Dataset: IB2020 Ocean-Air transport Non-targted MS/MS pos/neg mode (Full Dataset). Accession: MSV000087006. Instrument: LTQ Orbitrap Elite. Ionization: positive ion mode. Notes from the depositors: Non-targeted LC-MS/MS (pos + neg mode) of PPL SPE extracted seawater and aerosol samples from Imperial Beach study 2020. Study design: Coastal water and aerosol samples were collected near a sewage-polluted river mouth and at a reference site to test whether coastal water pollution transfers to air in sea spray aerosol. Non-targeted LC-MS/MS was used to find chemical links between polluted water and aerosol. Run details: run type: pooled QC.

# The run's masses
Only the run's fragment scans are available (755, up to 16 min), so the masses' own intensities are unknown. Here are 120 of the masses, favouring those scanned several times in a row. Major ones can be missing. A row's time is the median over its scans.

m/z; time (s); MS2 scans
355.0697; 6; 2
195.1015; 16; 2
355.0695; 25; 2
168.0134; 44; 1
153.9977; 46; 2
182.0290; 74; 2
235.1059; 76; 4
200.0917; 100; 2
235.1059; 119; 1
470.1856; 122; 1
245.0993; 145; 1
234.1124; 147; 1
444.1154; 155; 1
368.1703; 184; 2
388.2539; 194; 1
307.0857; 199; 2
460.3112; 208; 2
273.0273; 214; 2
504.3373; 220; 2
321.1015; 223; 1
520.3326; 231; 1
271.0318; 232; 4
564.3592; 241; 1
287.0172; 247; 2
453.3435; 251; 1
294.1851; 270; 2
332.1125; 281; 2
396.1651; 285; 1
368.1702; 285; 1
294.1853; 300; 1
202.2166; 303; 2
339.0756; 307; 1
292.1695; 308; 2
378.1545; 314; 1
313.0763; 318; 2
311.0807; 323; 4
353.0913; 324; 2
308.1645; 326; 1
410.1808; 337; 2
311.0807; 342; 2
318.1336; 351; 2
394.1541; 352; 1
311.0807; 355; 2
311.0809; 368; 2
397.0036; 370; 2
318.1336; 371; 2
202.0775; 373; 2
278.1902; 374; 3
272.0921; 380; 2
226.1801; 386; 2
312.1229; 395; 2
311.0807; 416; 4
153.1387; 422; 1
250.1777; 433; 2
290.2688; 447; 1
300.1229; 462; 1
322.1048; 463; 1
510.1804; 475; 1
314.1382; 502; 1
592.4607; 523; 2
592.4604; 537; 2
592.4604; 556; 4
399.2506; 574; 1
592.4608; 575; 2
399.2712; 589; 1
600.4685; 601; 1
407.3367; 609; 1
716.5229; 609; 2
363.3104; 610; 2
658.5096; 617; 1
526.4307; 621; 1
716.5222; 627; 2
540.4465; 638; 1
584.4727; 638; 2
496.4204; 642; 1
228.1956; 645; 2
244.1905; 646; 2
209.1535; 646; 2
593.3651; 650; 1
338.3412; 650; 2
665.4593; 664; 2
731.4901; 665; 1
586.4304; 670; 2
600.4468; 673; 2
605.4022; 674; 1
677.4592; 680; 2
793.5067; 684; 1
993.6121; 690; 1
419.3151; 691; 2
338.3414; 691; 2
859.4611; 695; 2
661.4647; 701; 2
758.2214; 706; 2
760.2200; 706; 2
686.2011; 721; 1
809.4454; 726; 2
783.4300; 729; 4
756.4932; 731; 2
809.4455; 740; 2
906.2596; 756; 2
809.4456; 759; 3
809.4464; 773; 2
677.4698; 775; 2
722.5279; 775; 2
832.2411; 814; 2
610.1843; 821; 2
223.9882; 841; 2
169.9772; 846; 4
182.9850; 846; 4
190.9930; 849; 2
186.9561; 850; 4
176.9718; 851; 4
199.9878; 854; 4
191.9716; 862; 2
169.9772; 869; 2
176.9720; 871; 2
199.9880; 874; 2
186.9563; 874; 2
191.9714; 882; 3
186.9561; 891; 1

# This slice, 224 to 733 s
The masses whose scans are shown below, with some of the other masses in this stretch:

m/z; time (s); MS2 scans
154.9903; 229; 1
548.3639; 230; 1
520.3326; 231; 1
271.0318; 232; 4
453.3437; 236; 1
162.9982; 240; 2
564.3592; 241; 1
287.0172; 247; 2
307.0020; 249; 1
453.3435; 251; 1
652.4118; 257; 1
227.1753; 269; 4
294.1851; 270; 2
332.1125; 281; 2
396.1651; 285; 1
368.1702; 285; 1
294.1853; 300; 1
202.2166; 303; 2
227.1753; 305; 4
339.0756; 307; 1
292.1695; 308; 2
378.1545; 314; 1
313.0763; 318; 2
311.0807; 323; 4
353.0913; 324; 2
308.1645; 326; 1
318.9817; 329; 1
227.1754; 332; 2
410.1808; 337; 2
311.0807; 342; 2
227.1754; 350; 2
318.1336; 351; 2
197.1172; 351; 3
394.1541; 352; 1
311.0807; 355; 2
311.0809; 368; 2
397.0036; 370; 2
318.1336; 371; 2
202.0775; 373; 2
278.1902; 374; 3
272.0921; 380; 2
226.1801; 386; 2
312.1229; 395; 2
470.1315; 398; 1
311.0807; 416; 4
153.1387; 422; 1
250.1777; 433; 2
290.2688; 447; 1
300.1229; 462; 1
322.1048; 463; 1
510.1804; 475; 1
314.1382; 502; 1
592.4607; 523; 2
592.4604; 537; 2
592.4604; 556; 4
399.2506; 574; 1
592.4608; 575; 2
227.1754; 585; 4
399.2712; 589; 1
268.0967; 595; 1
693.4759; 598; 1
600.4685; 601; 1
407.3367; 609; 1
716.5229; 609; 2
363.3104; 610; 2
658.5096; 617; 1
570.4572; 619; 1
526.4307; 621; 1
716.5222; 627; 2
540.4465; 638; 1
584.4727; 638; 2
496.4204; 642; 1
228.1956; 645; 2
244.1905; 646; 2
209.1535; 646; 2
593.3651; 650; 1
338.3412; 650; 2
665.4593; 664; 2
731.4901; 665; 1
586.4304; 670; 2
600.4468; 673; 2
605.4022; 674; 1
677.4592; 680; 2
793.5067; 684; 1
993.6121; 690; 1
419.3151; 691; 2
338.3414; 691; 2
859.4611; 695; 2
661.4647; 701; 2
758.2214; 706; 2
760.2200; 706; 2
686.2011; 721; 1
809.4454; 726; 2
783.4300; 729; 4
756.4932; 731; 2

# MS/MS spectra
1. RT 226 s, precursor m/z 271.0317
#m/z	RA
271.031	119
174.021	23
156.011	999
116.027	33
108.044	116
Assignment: C9H10N4O2S2, seen as [M+H]+; assigned to sulfamethizole, Cc1nnc(NS(=O)(=O)c2ccc(N)cc2)s1.
Fragment ions:
  271.031 = C9H11N4O2S2+ (precursor)
  156.011 = C6H6NO2S+ (loss of C3H5N3S)
  108.044 = C6H6NO+ (loss of C3H5N3OS2)
Chance of each structure for C9H10N4O2S2 [M+H]+:
  sulfamethizole, Cc1nnc(NS(=O)(=O)c2ccc(N)cc2)s1 0.93
  not listed 0.07

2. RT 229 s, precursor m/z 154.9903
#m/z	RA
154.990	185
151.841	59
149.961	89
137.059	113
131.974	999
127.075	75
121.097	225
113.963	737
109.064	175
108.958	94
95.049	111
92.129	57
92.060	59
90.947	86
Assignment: Likely iron adduct ion: FeC4H7N2O+.

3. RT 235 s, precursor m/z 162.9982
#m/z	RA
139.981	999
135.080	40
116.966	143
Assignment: Likely inorganic or metal-containing ion.

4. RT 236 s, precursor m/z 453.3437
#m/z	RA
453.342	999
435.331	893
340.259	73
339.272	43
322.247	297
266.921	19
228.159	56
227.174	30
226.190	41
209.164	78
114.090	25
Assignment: Tentatively O=C1CCCCCNC(=O)CCCCCNC(=O)CCCCCNC(=O)CCCCCN1 (C24H44N4O4, [M+H]+).
Fragment ions:
  453.342 = C24H45N4O4+ (precursor)
  435.331 = C24H43N4O3+ (loss of H2O)
  322.247 = C18H32N3O2+ (loss of C6H13NO2)
  228.159 = C12H22NO3+
  226.190 = C12H24N3O+
  209.164 = C12H21N2O+
Chance of each structure for C24H44N4O4 [M+H]+:
  O=C1CCCCCNC(=O)CCCCCNC(=O)CCCCCNC(=O)CCCCCN1 0.63
  not listed 0.37

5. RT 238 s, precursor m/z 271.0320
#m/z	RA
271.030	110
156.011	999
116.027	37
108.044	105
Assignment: C9H10N4O2S2, seen as [M+H]+; assigned to sulfamethizole, Cc1nnc(NS(=O)(=O)c2ccc(N)cc2)s1.
Fragment ions:
  271.030 = C9H11N4O2S2+ (precursor)
  156.011 = C6H6NO2S+ (loss of C3H5N3S)
  108.044 = C6H6NO+ (loss of C3H5N3OS2)
Chance of each structure for C9H10N4O2S2 [M+H]+:
  sulfamethizole, Cc1nnc(NS(=O)(=O)c2ccc(N)cc2)s1 0.93
  not listed 0.07

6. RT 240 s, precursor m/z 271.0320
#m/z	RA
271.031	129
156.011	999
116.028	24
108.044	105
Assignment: C9H10N4O2S2, seen as [M+H]+; assigned to sulfamethizole, Cc1nnc(NS(=O)(=O)c2ccc(N)cc2)s1.
Fragment ions:
  271.031 = C9H11N4O2S2+ (precursor)
  156.011 = C6H6NO2S+ (loss of C3H5N3S)
  108.044 = C6H6NO+ (loss of C3H5N3OS2)
Chance of each structure for C9H10N4O2S2 [M+H]+:
  sulfamethizole, Cc1nnc(NS(=O)(=O)c2ccc(N)cc2)s1 0.92
  not listed 0.08

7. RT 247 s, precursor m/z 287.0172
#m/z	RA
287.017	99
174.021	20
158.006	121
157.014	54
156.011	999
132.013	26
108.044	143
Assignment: Small ions: 108.044 C6H6NO+. Candidate ion formulas, none certain: C15H6ClF2N2+, score 0.16.

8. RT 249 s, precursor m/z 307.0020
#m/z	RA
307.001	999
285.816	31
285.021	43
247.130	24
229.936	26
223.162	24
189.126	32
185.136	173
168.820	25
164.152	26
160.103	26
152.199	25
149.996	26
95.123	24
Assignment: The ion is C10H9ClN4NaO2S+. This ion alone may not settle the call.

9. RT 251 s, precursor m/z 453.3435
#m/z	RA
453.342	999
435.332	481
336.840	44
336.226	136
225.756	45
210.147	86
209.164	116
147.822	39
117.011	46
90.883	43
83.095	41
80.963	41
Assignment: C24H45N4O4+; most likely C24H44N4O4 as [M+H]+. No structure assigned.
Fragment ions:
  453.342 = C24H45N4O4+ (precursor)
  435.332 = C24H43N4O3+ (loss of H2O)
  336.226 = C18H30N3O3+ (loss of C6H15NO)
  209.164 = C12H21N2O+
Chance of each structure for C24H44N4O4 [M+H]+:
  O=C1CCCCC(=O)NCCCCCCNC(=O)CCCCC(=O)NCCCCCCN1 0.45
  not listed 0.55

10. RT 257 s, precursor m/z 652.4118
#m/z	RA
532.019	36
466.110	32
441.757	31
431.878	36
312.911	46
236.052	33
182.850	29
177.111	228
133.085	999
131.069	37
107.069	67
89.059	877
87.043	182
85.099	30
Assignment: [M+NH4]+ of C28H58O15, probably HO-PEG14-OH, OCCOCCOCCOCCOCCOCCOCCOCCOCCOCCOCCOCCOCCOCCO.
Fragment ions:
  177.111 = C8H17O4+
  133.085 = C6H13O3+
  107.069 = C4H11O3+
  89.059 = C4H9O2+
  87.043 = C4H7O2+
Chance of each structure for C28H58O15 [M+NH4]+:
  HO-PEG14-OH, OCCOCCOCCOCCOCCOCCOCCOCCOCCOCCOCCOCCOCCOCCO 0.85
  not listed 0.15

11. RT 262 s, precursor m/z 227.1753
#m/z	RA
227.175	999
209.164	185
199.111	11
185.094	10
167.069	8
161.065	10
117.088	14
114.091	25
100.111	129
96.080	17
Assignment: The ion is C12H23N2O2+.
Fragment ions:
  227.175 = C12H23N2O2+ (precursor)
  209.164 = C12H21N2O+ (loss of H2O)
  114.091 = C6H12NO+ (loss of C6H11NO)
  100.111 = C6H14N+ (loss of C6H9NO2)
  96.080 = C6H10N+ (loss of C6H13NO2)

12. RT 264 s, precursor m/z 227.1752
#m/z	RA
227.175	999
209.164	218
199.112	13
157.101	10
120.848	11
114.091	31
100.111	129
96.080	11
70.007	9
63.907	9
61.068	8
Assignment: C12H23N2O2+; most likely C12H22N2O2 as [M+H]+. No structure assigned.
Fragment ions:
  227.175 = C12H23N2O2+ (precursor)
  209.164 = C12H21N2O+ (loss of H2O)
  114.091 = C6H12NO+ (loss of C6H11NO)
  100.111 = C6H14N+ (loss of C6H9NO2)
  96.080 = C6H10N+ (loss of C6H13NO2)
Chance of each structure for C12H22N2O2 [M+H]+:
  1,8-diazacyclotetradeca-7,14-diene-7,14-diol, OC1=NCCCCCC(O)=NCCCCC1 0.25
  1,8-diazacyclotetradecane-2,7-dione, O=C1CCCCC(=O)NCCCCCCN1 0.11
  6-(3,4,5,6-tetrahydro-2H-azepin-7-ylamino)hexanoic acid, O=C(O)CCCCCNC1=NCCCCC1 0.06
  not listed 0.58

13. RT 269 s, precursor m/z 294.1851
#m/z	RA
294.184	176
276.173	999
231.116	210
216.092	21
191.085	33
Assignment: C20H24NO+; most likely C20H23NO as [M+H]+. No structure assigned. Class: Dibenzocycloheptenes.
Fragment ions:
  294.184 = C20H24NO+ (precursor)
  276.173 = C20H22N+ (loss of H2O)
  231.116 = C18H15+
Chance of each structure for C20H23NO [M+H]+:
  E-10-Hydroxyamitriptyline, CN(C)CCC=C1c2ccccc2CC(O)c2ccccc21 0.49
  CN(C)CCCC1(O)c2ccccc2C=Cc2ccccc21 0.15
  CN(C)CCCC1(O)C=c2ccccc2=Cc2ccccc21 0.10
  not listed 0.26

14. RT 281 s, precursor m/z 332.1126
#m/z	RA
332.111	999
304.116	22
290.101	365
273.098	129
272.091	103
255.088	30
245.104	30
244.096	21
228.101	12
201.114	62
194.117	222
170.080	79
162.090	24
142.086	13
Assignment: Ion formula probably C17H18NO6+.
Fragment ions:
  332.111 = C17H18NO6+ (precursor)
  304.116 = C16H18NO5+ (loss of CO)
  290.101 = C15H16NO5+ (loss of C2H2O)
  273.098 = C15H15NO4+•
  272.091 = C15H14NO4+ (loss of C2H4O2)
  244.096 = C14H14NO3+ (loss of C3H4O3)
  201.114 = C13H15NO+•
  170.080 = C8H12NO3+ (loss of C9H6O3)
  162.090 = C10H12NO+ (loss of C7H6O5)

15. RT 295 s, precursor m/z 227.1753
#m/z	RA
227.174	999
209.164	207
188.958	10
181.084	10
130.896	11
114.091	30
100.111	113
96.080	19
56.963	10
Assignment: The ion is C12H23N2O2+.
Fragment ions:
  227.174 = C12H23N2O2+ (precursor)
  209.164 = C12H21N2O+ (loss of H2O)
  114.091 = C6H12NO+ (loss of C6H11NO)
  100.111 = C6H14N+ (loss of C6H9NO2)
  96.080 = C6H10N+ (loss of C6H13NO2)

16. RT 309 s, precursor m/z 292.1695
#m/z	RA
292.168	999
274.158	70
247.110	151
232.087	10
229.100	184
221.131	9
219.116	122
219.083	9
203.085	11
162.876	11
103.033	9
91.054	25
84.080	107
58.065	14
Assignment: C20H22NO+; most likely C20H21NO as [M+H]+. No structure assigned.
Fragment ions:
  292.168 = C20H22NO+ (precursor)
  274.158 = C20H20N+ (loss of H2O)
  247.110 = C18H15O+ (loss of C2H7N)
  229.100 = C18H13+
  221.131 = C17H17+ (loss of C3H5NO)
  219.116 = C17H15+ (loss of C3H7NO)
  203.085 = C16H11+ (loss of C4H11NO)
  91.054 = C7H7+
  84.080 = C5H10N+
  58.065 = C3H8N+
Chance of each structure for C20H21NO [M+H]+:
  CN(C)CCC=C1c2ccccc2C2OC2c2ccccc21 0.24
  CN(C)CCC=C1c2ccccc2CC(=O)c2ccccc21 (in silico) 0.14
  not listed 0.62

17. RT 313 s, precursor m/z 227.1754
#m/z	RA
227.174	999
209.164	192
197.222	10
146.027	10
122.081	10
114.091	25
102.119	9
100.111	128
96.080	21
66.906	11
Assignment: The ion is C12H23N2O2+.
Fragment ions:
  227.174 = C12H23N2O2+ (precursor)
  209.164 = C12H21N2O+ (loss of H2O)
  114.091 = C6H12NO+ (loss of C6H11NO)
  100.111 = C6H14N+ (loss of C6H9NO2)
  96.080 = C6H10N+ (loss of C6H13NO2)

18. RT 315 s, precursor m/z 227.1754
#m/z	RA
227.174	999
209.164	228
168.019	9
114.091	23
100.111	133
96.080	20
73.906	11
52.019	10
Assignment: C12H23N2O2+; most likely C12H22N2O2 as [M+H]+. No structure assigned.
Fragment ions:
  227.174 = C12H23N2O2+ (precursor)
  209.164 = C12H21N2O+ (loss of H2O)
  114.091 = C6H12NO+ (loss of C6H11NO)
  100.111 = C6H14N+ (loss of C6H9NO2)
  96.080 = C6H10N+ (loss of C6H13NO2)
Chance of each structure for C12H22N2O2 [M+H]+:
  1,8-diazacyclotetradeca-7,14-diene-7,14-diol, OC1=NCCCCCC(O)=NCCCCC1 0.25
  1,8-diazacyclotetradecane-2,7-dione, O=C1CCCCC(=O)NCCCCCCN1 0.11
  6-(3,4,5,6-tetrahydro-2H-azepin-7-ylamino)hexanoic acid, O=C(O)CCCCCNC1=NCCCCC1 0.06
  not listed 0.58

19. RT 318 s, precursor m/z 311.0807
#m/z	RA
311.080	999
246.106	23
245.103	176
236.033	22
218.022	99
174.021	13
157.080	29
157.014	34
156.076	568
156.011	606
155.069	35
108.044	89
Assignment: C12H14N4O4S, seen as [M+H]+. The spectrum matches Sulfadimethoxine, COc1cc(NS(=O)(=O)c2ccc(N)cc2)nc(OC)n1 (MSI level 2).
Fragment ions:
  311.080 = C12H15N4O4S+ (precursor)
  245.103 = C12H13N4O2+ (loss of H2O2S)
  218.022 = C6H8N3O4S+ (loss of C6H7N)
  156.076 = C6H10N3O2+ (loss of C6H5NO2S)
  156.011 = C6H6NO2S+ (loss of C6H9N3O2)
  108.044 = C6H6NO+

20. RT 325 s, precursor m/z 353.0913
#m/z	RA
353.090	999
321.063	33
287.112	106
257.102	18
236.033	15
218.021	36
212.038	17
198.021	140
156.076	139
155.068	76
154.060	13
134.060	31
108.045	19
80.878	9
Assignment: Level 2: N4-Acetylsulfadimethoxine | C14H16N4O5S | [M+H]+ | COc1cc(OC)nc(NS(=O)(=O)c2ccc(NC(C)=O)cc2)n1.
Fragment ions:
  353.090 = C14H17N4O5S+ (precursor)
  321.063 = C13H13N4O4S+ (loss of CH4O)
  287.112 = C14H15N4O3+ (loss of H2O2S)
  257.102 = C13H13N4O2+ (loss of CH4O3S)
  198.021 = C8H8NO3S+ (loss of C6H9N3O2)
  156.076 = C6H10N3O2+ (loss of C8H7NO3S)
  155.068 = C6H9N3O2+•
  154.060 = C6H8N3O2+ (loss of C8H9NO3S)
  134.060 = C8H8NO+
  108.045 = C6H6NO+

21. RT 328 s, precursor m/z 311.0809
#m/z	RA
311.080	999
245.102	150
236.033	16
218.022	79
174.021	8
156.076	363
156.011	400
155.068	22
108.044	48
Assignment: Putatively Sulfadimethoxine (C12H14N4O4S, [M+H]+): COc1cc(NS(=O)(=O)c2ccc(N)cc2)nc(OC)n1.
Fragment ions:
  311.080 = C12H15N4O4S+ (precursor)
  245.102 = C12H13N4O2+ (loss of H2O2S)
  218.022 = C6H8N3O4S+ (loss of C6H7N)
  156.076 = C6H10N3O2+ (loss of C6H5NO2S)
  156.011 = C6H6NO2S+ (loss of C6H9N3O2)
  108.044 = C6H6NO+

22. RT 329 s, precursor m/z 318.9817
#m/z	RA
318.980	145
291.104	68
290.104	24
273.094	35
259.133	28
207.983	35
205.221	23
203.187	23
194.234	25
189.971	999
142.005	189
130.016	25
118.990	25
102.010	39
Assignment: Candidate ion formulas, none certain: C10H9Cl2N4O2S+, score 0.43.

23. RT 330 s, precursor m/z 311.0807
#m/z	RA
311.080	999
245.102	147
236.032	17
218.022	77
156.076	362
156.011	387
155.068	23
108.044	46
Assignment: Level 2: Sulfadimethoxine | C12H14N4O4S | [M+H]+ | COc1cc(NS(=O)(=O)c2ccc(N)cc2)nc(OC)n1.
Fragment ions:
  311.080 = C12H15N4O4S+ (precursor)
  245.102 = C12H13N4O2+ (loss of H2O2S)
  218.022 = C6H8N3O4S+ (loss of C6H7N)
  156.076 = C6H10N3O2+ (loss of C6H5NO2S)
  156.011 = C6H6NO2S+ (loss of C6H9N3O2)
  108.044 = C6H6NO+

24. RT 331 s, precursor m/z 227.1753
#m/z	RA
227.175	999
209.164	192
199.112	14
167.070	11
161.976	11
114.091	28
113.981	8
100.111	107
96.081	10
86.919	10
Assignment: C12H23N2O2+; most likely C12H22N2O2 as [M+H]+. No structure assigned.
Fragment ions:
  227.175 = C12H23N2O2+ (precursor)
  209.164 = C12H21N2O+ (loss of H2O)
  114.091 = C6H12NO+ (loss of C6H11NO)
  100.111 = C6H14N+ (loss of C6H9NO2)
  96.081 = C6H10N+ (loss of C6H13NO2)
Chance of each structure for C12H22N2O2 [M+H]+:
  1,8-diazacyclotetradeca-7,14-diene-7,14-diol, OC1=NCCCCCC(O)=NCCCCC1 0.25
  1,8-diazacyclotetradecane-2,7-dione, O=C1CCCCC(=O)NCCCCCCN1 0.11
  6-(3,4,5,6-tetrahydro-2H-azepin-7-ylamino)hexanoic acid, O=C(O)CCCCCNC1=NCCCCC1 0.06
  not listed 0.58

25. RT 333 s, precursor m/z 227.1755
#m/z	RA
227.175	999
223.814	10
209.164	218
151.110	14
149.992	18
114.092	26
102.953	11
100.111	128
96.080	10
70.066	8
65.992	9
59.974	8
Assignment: C12H23N2O2+; most likely C12H22N2O2 as [M+H]+. No structure assigned.
Fragment ions:
  227.175 = C12H23N2O2+ (precursor)
  209.164 = C12H21N2O+ (loss of H2O)
  151.110 = C10H15O+ (loss of C2H8N2O)
  114.092 = C6H12NO+ (loss of C6H11NO)
  100.111 = C6H14N+ (loss of C6H9NO2)
  96.080 = C6H10N+ (loss of C6H13NO2)
Chance of each structure for C12H22N2O2 [M+H]+:
  1,8-diazacyclotetradeca-7,14-diene-7,14-diol, OC1=NCCCCCC(O)=NCCCCC1 0.24
  1,8-diazacyclotetradecane-2,7-dione, O=C1CCCCC(=O)NCCCCCCN1 0.11
  6-(3,4,5,6-tetrahydro-2H-azepin-7-ylamino)hexanoic acid, O=C(O)CCCCCNC1=NCCCCC1 0.06
  not listed 0.59

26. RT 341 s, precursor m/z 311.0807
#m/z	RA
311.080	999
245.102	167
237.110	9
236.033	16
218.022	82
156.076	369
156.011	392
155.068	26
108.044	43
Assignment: Level 2: Sulfadimethoxine | C12H14N4O4S | [M+H]+ | COc1cc(NS(=O)(=O)c2ccc(N)cc2)nc(OC)n1.
Fragment ions:
  311.080 = C12H15N4O4S+ (precursor)
  245.102 = C12H13N4O2+ (loss of H2O2S)
  218.022 = C6H8N3O4S+ (loss of C6H7N)
  156.076 = C6H10N3O2+ (loss of C6H5NO2S)
  156.011 = C6H6NO2S+ (loss of C6H9N3O2)
  108.044 = C6H6NO+

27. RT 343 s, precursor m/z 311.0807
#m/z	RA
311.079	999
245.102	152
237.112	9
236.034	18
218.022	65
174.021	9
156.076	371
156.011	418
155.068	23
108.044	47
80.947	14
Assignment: C12H14N4O4S, seen as [M+H]+. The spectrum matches Sulfadimethoxine, c1c(NS(=O)(=O)c2ccc(N)cc2)nc(OC)nc1OC (MSI level 2).
Fragment ions:
  311.079 = C12H15N4O4S+ (precursor)
  245.102 = C12H13N4O2+ (loss of H2O2S)
  218.022 = C6H8N3O4S+ (loss of C6H7N)
  156.076 = C6H10N3O2+ (loss of C6H5NO2S)
  156.011 = C6H6NO2S+ (loss of C6H9N3O2)
  108.044 = C6H6NO+

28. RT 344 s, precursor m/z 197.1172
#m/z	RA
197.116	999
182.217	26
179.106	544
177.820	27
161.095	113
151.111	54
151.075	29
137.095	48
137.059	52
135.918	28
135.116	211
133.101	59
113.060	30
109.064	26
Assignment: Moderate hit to Loliolide, CC1(C)CC(O)CC2(C)OC(=O)C=C12; C11H16O3 as [M+H]+. The formula is firmer than the structure.
Fragment ions:
  197.116 = C11H17O3+ (precursor)
  179.106 = C11H15O2+ (loss of H2O)
  161.095 = C11H13O+ (loss of 2 H2O)
  151.111 = C10H15O+ (loss of CH2O2)
  151.075 = C9H11O2+ (loss of C2H6O)
  137.095 = C9H13O+ (loss of C2H4O2)
  137.059 = C8H9O2+ (loss of C3H8O)
  135.116 = C10H15+ (loss of CH2O3)
  133.101 = C10H13+ (loss of CH2O2 + H2O)
  113.060 = C6H9O2+ (loss of C5H8O)
  109.064 = C7H9O+ (loss of C4H8O2)

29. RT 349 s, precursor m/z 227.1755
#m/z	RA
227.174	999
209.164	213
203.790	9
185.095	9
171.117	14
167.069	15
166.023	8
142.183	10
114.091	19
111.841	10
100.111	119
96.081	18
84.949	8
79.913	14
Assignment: C12H23N2O2+; most likely C12H22N2O2 as [M+H]+. No structure assigned.
Fragment ions:
  227.174 = C12H23N2O2+ (precursor)
  209.164 = C12H21N2O+ (loss of H2O)
  114.091 = C6H12NO+ (loss of C6H11NO)
  100.111 = C6H14N+ (loss of C6H9NO2)
  96.081 = C6H10N+ (loss of C6H13NO2)
Chance of each structure for C12H22N2O2 [M+H]+:
  1,8-diazacyclotetradeca-7,14-diene-7,14-diol, OC1=NCCCCCC(O)=NCCCCC1 0.24
  1,8-diazacyclotetradecane-2,7-dione, O=C1CCCCC(=O)NCCCCCCN1 0.11
  6-(3,4,5,6-tetrahydro-2H-azepin-7-ylamino)hexanoic acid, O=C(O)CCCCCNC1=NCCCCC1 0.06
  not listed 0.59

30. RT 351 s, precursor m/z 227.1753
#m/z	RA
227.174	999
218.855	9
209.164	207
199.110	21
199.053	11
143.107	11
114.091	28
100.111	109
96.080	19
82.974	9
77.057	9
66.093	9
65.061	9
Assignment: C12H23N2O2+; most likely C12H22N2O2 as [M+H]+. No structure assigned.
Fragment ions:
  227.174 = C12H23N2O2+ (precursor)
  209.164 = C12H21N2O+ (loss of H2O)
  114.091 = C6H12NO+ (loss of C6H11NO)
  100.111 = C6H14N+ (loss of C6H9NO2)
  96.080 = C6H10N+ (loss of C6H13NO2)
Chance of each structure for C12H22N2O2 [M+H]+:
  1,8-diazacyclotetradeca-7,14-diene-7,14-diol, OC1=NCCCCCC(O)=NCCCCC1 0.24
  1,8-diazacyclotetradecane-2,7-dione, O=C1CCCCC(=O)NCCCCCCN1 0.11
  6-(3,4,5,6-tetrahydro-2H-azepin-7-ylamino)hexanoic acid, O=C(O)CCCCCNC1=NCCCCC1 0.06
  not listed 0.59

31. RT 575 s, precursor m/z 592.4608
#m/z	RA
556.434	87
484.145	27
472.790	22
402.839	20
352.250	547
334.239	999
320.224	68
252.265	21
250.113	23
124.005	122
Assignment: C32H66NO6S+; most likely C32H65NO6S as [M+H]+. No structure assigned.
Fragment ions:
  352.250 = C17H38NO4S+
  334.239 = C17H36NO3S+
  320.224 = C16H34NO3S+
  124.005 = C2H6NO3S+
Chance of each structure for C32H65NO6S [M+H]+:
  CC(C)CCCCCCCCCCCC(O)C(CS(=O)(=O)O)NC(=O)C(O)CCCCCCCCCCC(C)C 0.23
  CCCCCCCCCCCCCCC(O)C(CS(=O)(=O)O)NC(=O)C(O)CCCCCCCCCCCCC 0.03
  not listed 0.74

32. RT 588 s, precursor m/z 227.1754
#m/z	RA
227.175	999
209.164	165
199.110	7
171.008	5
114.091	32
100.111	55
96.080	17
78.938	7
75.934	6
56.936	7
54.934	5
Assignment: C12H23N2O2+; most likely C12H22N2O2 as [M+H]+. No structure assigned.
Fragment ions:
  227.175 = C12H23N2O2+ (precursor)
  209.164 = C12H21N2O+ (loss of H2O)
  114.091 = C6H12NO+ (loss of C6H11NO)
  100.111 = C6H14N+ (loss of C6H9NO2)
  96.080 = C6H10N+ (loss of C6H13NO2)
Chance of each structure for C12H22N2O2 [M+H]+:
  1,8-diazacyclotetradeca-7,14-diene-7,14-diol, OC1=NCCCCCC(O)=NCCCCC1 0.25
  1,8-diazacyclotetradecane-2,7-dione, O=C1CCCCC(=O)NCCCCCCN1 0.11
  6-(3,4,5,6-tetrahydro-2H-azepin-7-ylamino)hexanoic acid, O=C(O)CCCCCNC1=NCCCCC1 0.06
  not listed 0.58

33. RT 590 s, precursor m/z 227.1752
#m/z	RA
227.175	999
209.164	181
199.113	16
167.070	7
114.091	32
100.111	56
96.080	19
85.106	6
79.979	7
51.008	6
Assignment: The ion is C12H23N2O2+.
Fragment ions:
  227.175 = C12H23N2O2+ (precursor)
  209.164 = C12H21N2O+ (loss of H2O)
  114.091 = C6H12NO+ (loss of C6H11NO)
  100.111 = C6H14N+ (loss of C6H9NO2)
  96.080 = C6H10N+ (loss of C6H13NO2)

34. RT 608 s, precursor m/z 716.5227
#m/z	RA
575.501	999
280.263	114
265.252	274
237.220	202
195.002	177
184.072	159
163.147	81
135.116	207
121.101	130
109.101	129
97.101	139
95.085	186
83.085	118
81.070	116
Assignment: The ion is C39H75NO8P+. Class: Glycerophospholipids.
Fragment ions:
  575.501 = C37H67O4+ (loss of C2H8NO4P)
  280.263 = C18H34NO+
  265.252 = C18H33O+
  237.220 = C16H29O+
  184.072 = C5H15NO4P+
  163.147 = C12H19+
  135.116 = C10H15+
  121.101 = C9H13+
  109.101 = C8H13+
  97.101 = C7H13+
  95.085 = C7H11+
  83.085 = C6H11+
  81.070 = C6H9+

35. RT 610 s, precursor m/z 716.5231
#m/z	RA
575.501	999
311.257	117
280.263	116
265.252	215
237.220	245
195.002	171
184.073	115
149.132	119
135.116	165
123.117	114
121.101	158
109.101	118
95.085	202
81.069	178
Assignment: The ion is C39H75NO8P+.
Fragment ions:
  575.501 = C37H67O4+ (loss of C2H8NO4P)
  311.257 = C19H35O3+
  280.263 = C18H34NO+
  265.252 = C18H33O+
  237.220 = C16H29O+
  184.073 = C5H15NO4P+
  149.132 = C11H17+
  135.116 = C10H15+
  123.117 = C9H15+
  121.101 = C9H13+
  109.101 = C8H13+
  95.085 = C7H11+
  81.069 = C6H9+

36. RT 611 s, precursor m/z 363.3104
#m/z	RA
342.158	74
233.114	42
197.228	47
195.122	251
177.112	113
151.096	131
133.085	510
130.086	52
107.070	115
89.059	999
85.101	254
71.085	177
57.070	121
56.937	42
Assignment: Level 3: C20H42O5 | [M+H]+ | 3,6,9,12-Tetraoxatetracosan-1-ol or isomer | CCCCCCCCCCCCOCCOCCOCCOCCO Chain, branch and double-bond positions are not determined.
Fragment ions:
  195.122 = C8H19O5+ (loss of C12H24)
  151.096 = C6H15O4+
  107.070 = C4H11O3+
  85.101 = C6H13+
  71.085 = C5H11+
  57.070 = C4H9+

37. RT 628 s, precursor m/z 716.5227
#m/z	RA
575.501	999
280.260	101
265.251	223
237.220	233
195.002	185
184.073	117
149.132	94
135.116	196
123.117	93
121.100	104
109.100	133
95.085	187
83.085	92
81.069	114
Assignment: The ion is C39H75NO8P+.
Fragment ions:
  575.501 = C37H67O4+ (loss of C2H8NO4P)
  265.251 = C18H33O+
  237.220 = C16H29O+
  184.073 = C5H15NO4P+
  149.132 = C11H17+
  135.116 = C10H15+
  123.117 = C9H15+
  121.100 = C9H13+
  109.100 = C8H13+
  95.085 = C7H11+
  83.085 = C6H11+
  81.069 = C6H9+

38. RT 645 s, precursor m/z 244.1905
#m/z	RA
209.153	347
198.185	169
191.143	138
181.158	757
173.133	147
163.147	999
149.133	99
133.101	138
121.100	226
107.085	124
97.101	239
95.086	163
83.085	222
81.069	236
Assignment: The ion is C13H26NO3+.
Fragment ions:
  209.153 = C13H21O2+ (loss of H2O + NH3)
  198.185 = C12H24NO+ (loss of CH2O2)
  181.158 = C12H21O+ (loss of CH5NO2)
  173.133 = C13H17+
  163.147 = C12H19+
  149.133 = C11H17+
  133.101 = C10H13+
  121.100 = C9H13+
  107.085 = C8H11+
  97.101 = C7H13+ (loss of C6H13NO3)
  95.086 = C7H11+ (loss of C6H15NO3)
  83.085 = C6H11+ (loss of C7H15NO3)
  81.069 = C6H9+ (loss of C7H17NO3)

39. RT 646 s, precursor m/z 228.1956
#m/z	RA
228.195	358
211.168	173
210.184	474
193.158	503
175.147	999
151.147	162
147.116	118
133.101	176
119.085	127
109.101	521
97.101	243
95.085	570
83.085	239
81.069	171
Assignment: The ion is C13H26NO2+.
Fragment ions:
  228.195 = C13H26NO2+ (precursor)
  211.168 = C13H23O2+ (loss of NH3)
  210.184 = C13H24NO+ (loss of H2O)
  193.158 = C13H21O+ (loss of H2O + NH3)
  175.147 = C13H19+ (loss of 2 H2O + NH3)
  151.147 = C11H19+ (loss of C2H7NO2)
  147.116 = C11H15+
  133.101 = C10H13+
  119.085 = C9H11+
  109.101 = C8H13+ (loss of C5H13NO2)
  97.101 = C7H13+ (loss of C6H13NO2)
  95.085 = C7H11+ (loss of C6H15NO2)
  83.085 = C6H11+ (loss of C7H15NO2)
  81.069 = C6H9+ (loss of C7H17NO2)

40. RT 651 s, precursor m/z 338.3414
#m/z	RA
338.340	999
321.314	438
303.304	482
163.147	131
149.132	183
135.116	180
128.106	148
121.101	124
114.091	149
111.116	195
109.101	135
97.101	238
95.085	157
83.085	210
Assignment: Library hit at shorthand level: FA 22:1 amide | C22H43NO | [M+H]+.
Fragment ions:
  338.340 = C22H44NO+ (precursor)
  321.314 = C22H41O+ (loss of NH3)
  303.304 = C22H39+ (loss of H2O + NH3)
  163.147 = C12H19+
  149.132 = C11H17+
  135.116 = C10H15+
  128.106 = C7H14NO+
  121.101 = C9H13+
  114.091 = C6H12NO+
  111.116 = C8H15+
  109.101 = C8H13+
  97.101 = C7H13+
  95.085 = C7H11+
  83.085 = C6H11+

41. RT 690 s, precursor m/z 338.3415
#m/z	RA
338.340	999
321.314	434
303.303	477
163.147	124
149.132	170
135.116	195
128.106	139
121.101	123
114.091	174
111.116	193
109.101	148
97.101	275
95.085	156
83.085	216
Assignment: FA 22:1 amide, C22H43NO, [M+H]+ (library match). The chain is known only by its carbons and double bonds.
Fragment ions:
  338.340 = C22H44NO+ (precursor)
  321.314 = C22H41O+ (loss of NH3)
  303.303 = C22H39+ (loss of H2O + NH3)
  163.147 = C12H19+
  149.132 = C11H17+
  135.116 = C10H15+
  128.106 = C7H14NO+
  121.101 = C9H13+
  114.091 = C6H12NO+
  111.116 = C8H15+
  109.101 = C8H13+
  97.101 = C7H13+
  95.085 = C7H11+
  83.085 = C6H11+

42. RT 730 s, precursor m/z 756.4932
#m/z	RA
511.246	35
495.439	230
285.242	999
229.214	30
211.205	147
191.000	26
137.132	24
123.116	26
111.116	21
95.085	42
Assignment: Level 3: SQDG 14:0_14:0 | C37H70O12S | [M+NH4]+.
Fragment ions:
  495.439 = C31H59O4+
  285.242 = C17H33O3+
  211.205 = C14H27O+
  95.085 = C7H11+

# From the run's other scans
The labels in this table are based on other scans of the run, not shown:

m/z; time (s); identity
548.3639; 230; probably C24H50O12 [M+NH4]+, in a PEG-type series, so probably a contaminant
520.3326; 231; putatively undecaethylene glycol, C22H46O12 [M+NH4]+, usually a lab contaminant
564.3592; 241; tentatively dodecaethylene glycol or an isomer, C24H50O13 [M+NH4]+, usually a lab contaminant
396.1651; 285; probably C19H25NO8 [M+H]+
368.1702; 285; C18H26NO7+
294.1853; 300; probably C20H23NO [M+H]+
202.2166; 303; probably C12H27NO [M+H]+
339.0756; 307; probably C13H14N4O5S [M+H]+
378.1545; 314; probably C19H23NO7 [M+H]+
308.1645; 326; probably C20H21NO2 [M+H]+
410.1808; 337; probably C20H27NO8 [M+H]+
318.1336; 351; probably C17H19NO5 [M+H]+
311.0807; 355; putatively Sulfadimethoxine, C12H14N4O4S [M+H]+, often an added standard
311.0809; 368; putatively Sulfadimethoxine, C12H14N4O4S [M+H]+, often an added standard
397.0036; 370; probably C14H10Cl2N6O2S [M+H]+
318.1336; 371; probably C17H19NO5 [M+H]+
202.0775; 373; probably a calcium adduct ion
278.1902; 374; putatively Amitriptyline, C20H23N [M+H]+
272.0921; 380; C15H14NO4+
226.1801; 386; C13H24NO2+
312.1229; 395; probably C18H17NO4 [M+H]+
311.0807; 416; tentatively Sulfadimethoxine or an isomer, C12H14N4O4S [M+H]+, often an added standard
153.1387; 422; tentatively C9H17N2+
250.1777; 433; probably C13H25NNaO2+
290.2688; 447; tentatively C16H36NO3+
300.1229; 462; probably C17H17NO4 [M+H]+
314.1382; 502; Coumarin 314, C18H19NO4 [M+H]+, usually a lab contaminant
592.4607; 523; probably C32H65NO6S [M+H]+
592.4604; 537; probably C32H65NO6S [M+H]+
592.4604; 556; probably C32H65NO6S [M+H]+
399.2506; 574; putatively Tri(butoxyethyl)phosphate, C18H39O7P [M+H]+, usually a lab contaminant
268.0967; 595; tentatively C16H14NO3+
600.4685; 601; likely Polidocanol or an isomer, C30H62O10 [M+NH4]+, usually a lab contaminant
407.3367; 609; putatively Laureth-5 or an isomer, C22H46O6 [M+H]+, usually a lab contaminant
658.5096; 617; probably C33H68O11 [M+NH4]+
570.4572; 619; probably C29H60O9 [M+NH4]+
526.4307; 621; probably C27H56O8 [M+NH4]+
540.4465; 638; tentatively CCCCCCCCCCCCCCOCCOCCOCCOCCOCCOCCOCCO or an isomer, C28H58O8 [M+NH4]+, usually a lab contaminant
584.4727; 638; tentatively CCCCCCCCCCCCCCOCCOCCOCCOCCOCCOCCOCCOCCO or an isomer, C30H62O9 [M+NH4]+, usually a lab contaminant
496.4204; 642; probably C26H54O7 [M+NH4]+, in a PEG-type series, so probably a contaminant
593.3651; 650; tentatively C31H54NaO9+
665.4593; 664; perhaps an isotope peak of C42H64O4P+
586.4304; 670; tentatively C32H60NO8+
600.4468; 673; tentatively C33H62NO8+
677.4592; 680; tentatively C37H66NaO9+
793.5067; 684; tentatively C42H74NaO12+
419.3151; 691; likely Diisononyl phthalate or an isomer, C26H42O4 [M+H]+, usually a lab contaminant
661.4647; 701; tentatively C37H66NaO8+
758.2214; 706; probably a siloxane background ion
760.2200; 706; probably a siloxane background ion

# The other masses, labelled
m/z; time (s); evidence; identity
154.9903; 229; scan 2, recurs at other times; probably an iron adduct ion (perhaps background, or a peak's tail)
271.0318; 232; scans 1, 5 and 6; sulfamethizole, C9H10N4O2S2 [M+H]+, often an added standard
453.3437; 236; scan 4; tentatively O=C1CCCCCNC(=O)CCCCCNC(=O)CCCCCNC(=O)CCCCCN1, C24H44N4O4 [M+H]+, usually a lab contaminant
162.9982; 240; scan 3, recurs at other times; probably an inorganic or metal-containing ion (perhaps background, or a peak's tail)
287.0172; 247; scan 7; no label
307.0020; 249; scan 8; probably C10H9ClN4NaO2S+
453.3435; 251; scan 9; probably C24H44N4O4 [M+H]+
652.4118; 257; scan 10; likely HO-PEG14-OH, C28H58O15 [M+NH4]+, usually a lab contaminant
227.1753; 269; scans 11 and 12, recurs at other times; probably C12H22N2O2 [M+H]+ (perhaps background, or a peak's tail)
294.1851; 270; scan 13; probably C20H23NO [M+H]+
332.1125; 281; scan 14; tentatively C17H18NO6+
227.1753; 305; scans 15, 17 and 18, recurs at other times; probably C12H22N2O2 [M+H]+ (perhaps background, or a peak's tail)
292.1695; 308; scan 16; probably C20H21NO [M+H]+
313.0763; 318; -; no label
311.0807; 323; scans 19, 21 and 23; putatively Sulfadimethoxine, C12H14N4O4S [M+H]+, often an added standard
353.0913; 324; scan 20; putatively N4-Acetylsulfadimethoxine, C14H16N4O5S [M+H]+
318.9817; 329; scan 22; no label
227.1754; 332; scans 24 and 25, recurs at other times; probably C12H22N2O2 [M+H]+ (perhaps background, or a peak's tail)
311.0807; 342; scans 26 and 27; putatively Sulfadimethoxine, C12H14N4O4S [M+H]+, often an added standard
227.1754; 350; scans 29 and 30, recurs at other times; probably C12H22N2O2 [M+H]+ (perhaps background, or a peak's tail)
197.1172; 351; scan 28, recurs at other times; tentatively Loliolide or an isomer, C11H16O3 [M+H]+ (perhaps background, or a peak's tail)
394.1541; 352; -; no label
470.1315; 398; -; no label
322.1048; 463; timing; probably [M+Na]+ of the molecule that gives 300.1229 (C17H17NO4)
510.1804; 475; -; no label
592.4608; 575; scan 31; probably C32H65NO6S [M+H]+
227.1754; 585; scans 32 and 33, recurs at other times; probably C12H22N2O2 [M+H]+ (perhaps background, or a peak's tail)
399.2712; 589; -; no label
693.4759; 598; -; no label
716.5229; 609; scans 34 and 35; C39H75NO8P+
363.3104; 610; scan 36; tentatively 3,6,9,12-Tetraoxatetracosan-1-ol or an isomer, C20H42O5 [M+H]+, usually a lab contaminant
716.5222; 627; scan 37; C39H75NO8P+
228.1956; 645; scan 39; C13H26NO2+
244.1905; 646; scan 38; C13H26NO3+
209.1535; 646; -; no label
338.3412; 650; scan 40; putatively FA 22:1 amide, C22H43NO [M+H]+, usually a lab contaminant
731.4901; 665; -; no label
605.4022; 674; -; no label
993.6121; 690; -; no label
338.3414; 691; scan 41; putatively FA 22:1 amide, C22H43NO [M+H]+, usually a lab contaminant
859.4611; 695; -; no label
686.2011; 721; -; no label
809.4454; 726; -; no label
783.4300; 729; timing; probably [M+2Na-H]+ of the molecule that gives 756.4932 (SQDG 14:0_14:0)
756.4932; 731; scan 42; SQDG 14:0_14:0, C37H70O12S [M+NH4]+

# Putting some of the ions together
- At 462 s, 2 masses probably come from one molecule, C17H17NO4: 300.1229 [M+H]+ and 322.1048 [M+Na]+.
- At 731 s, 2 masses probably come from one molecule, SQDG 14:0_14:0 (C37H70O12S): 756.4932 [M+NH4]+ and 783.4300 [M+2Na-H]+.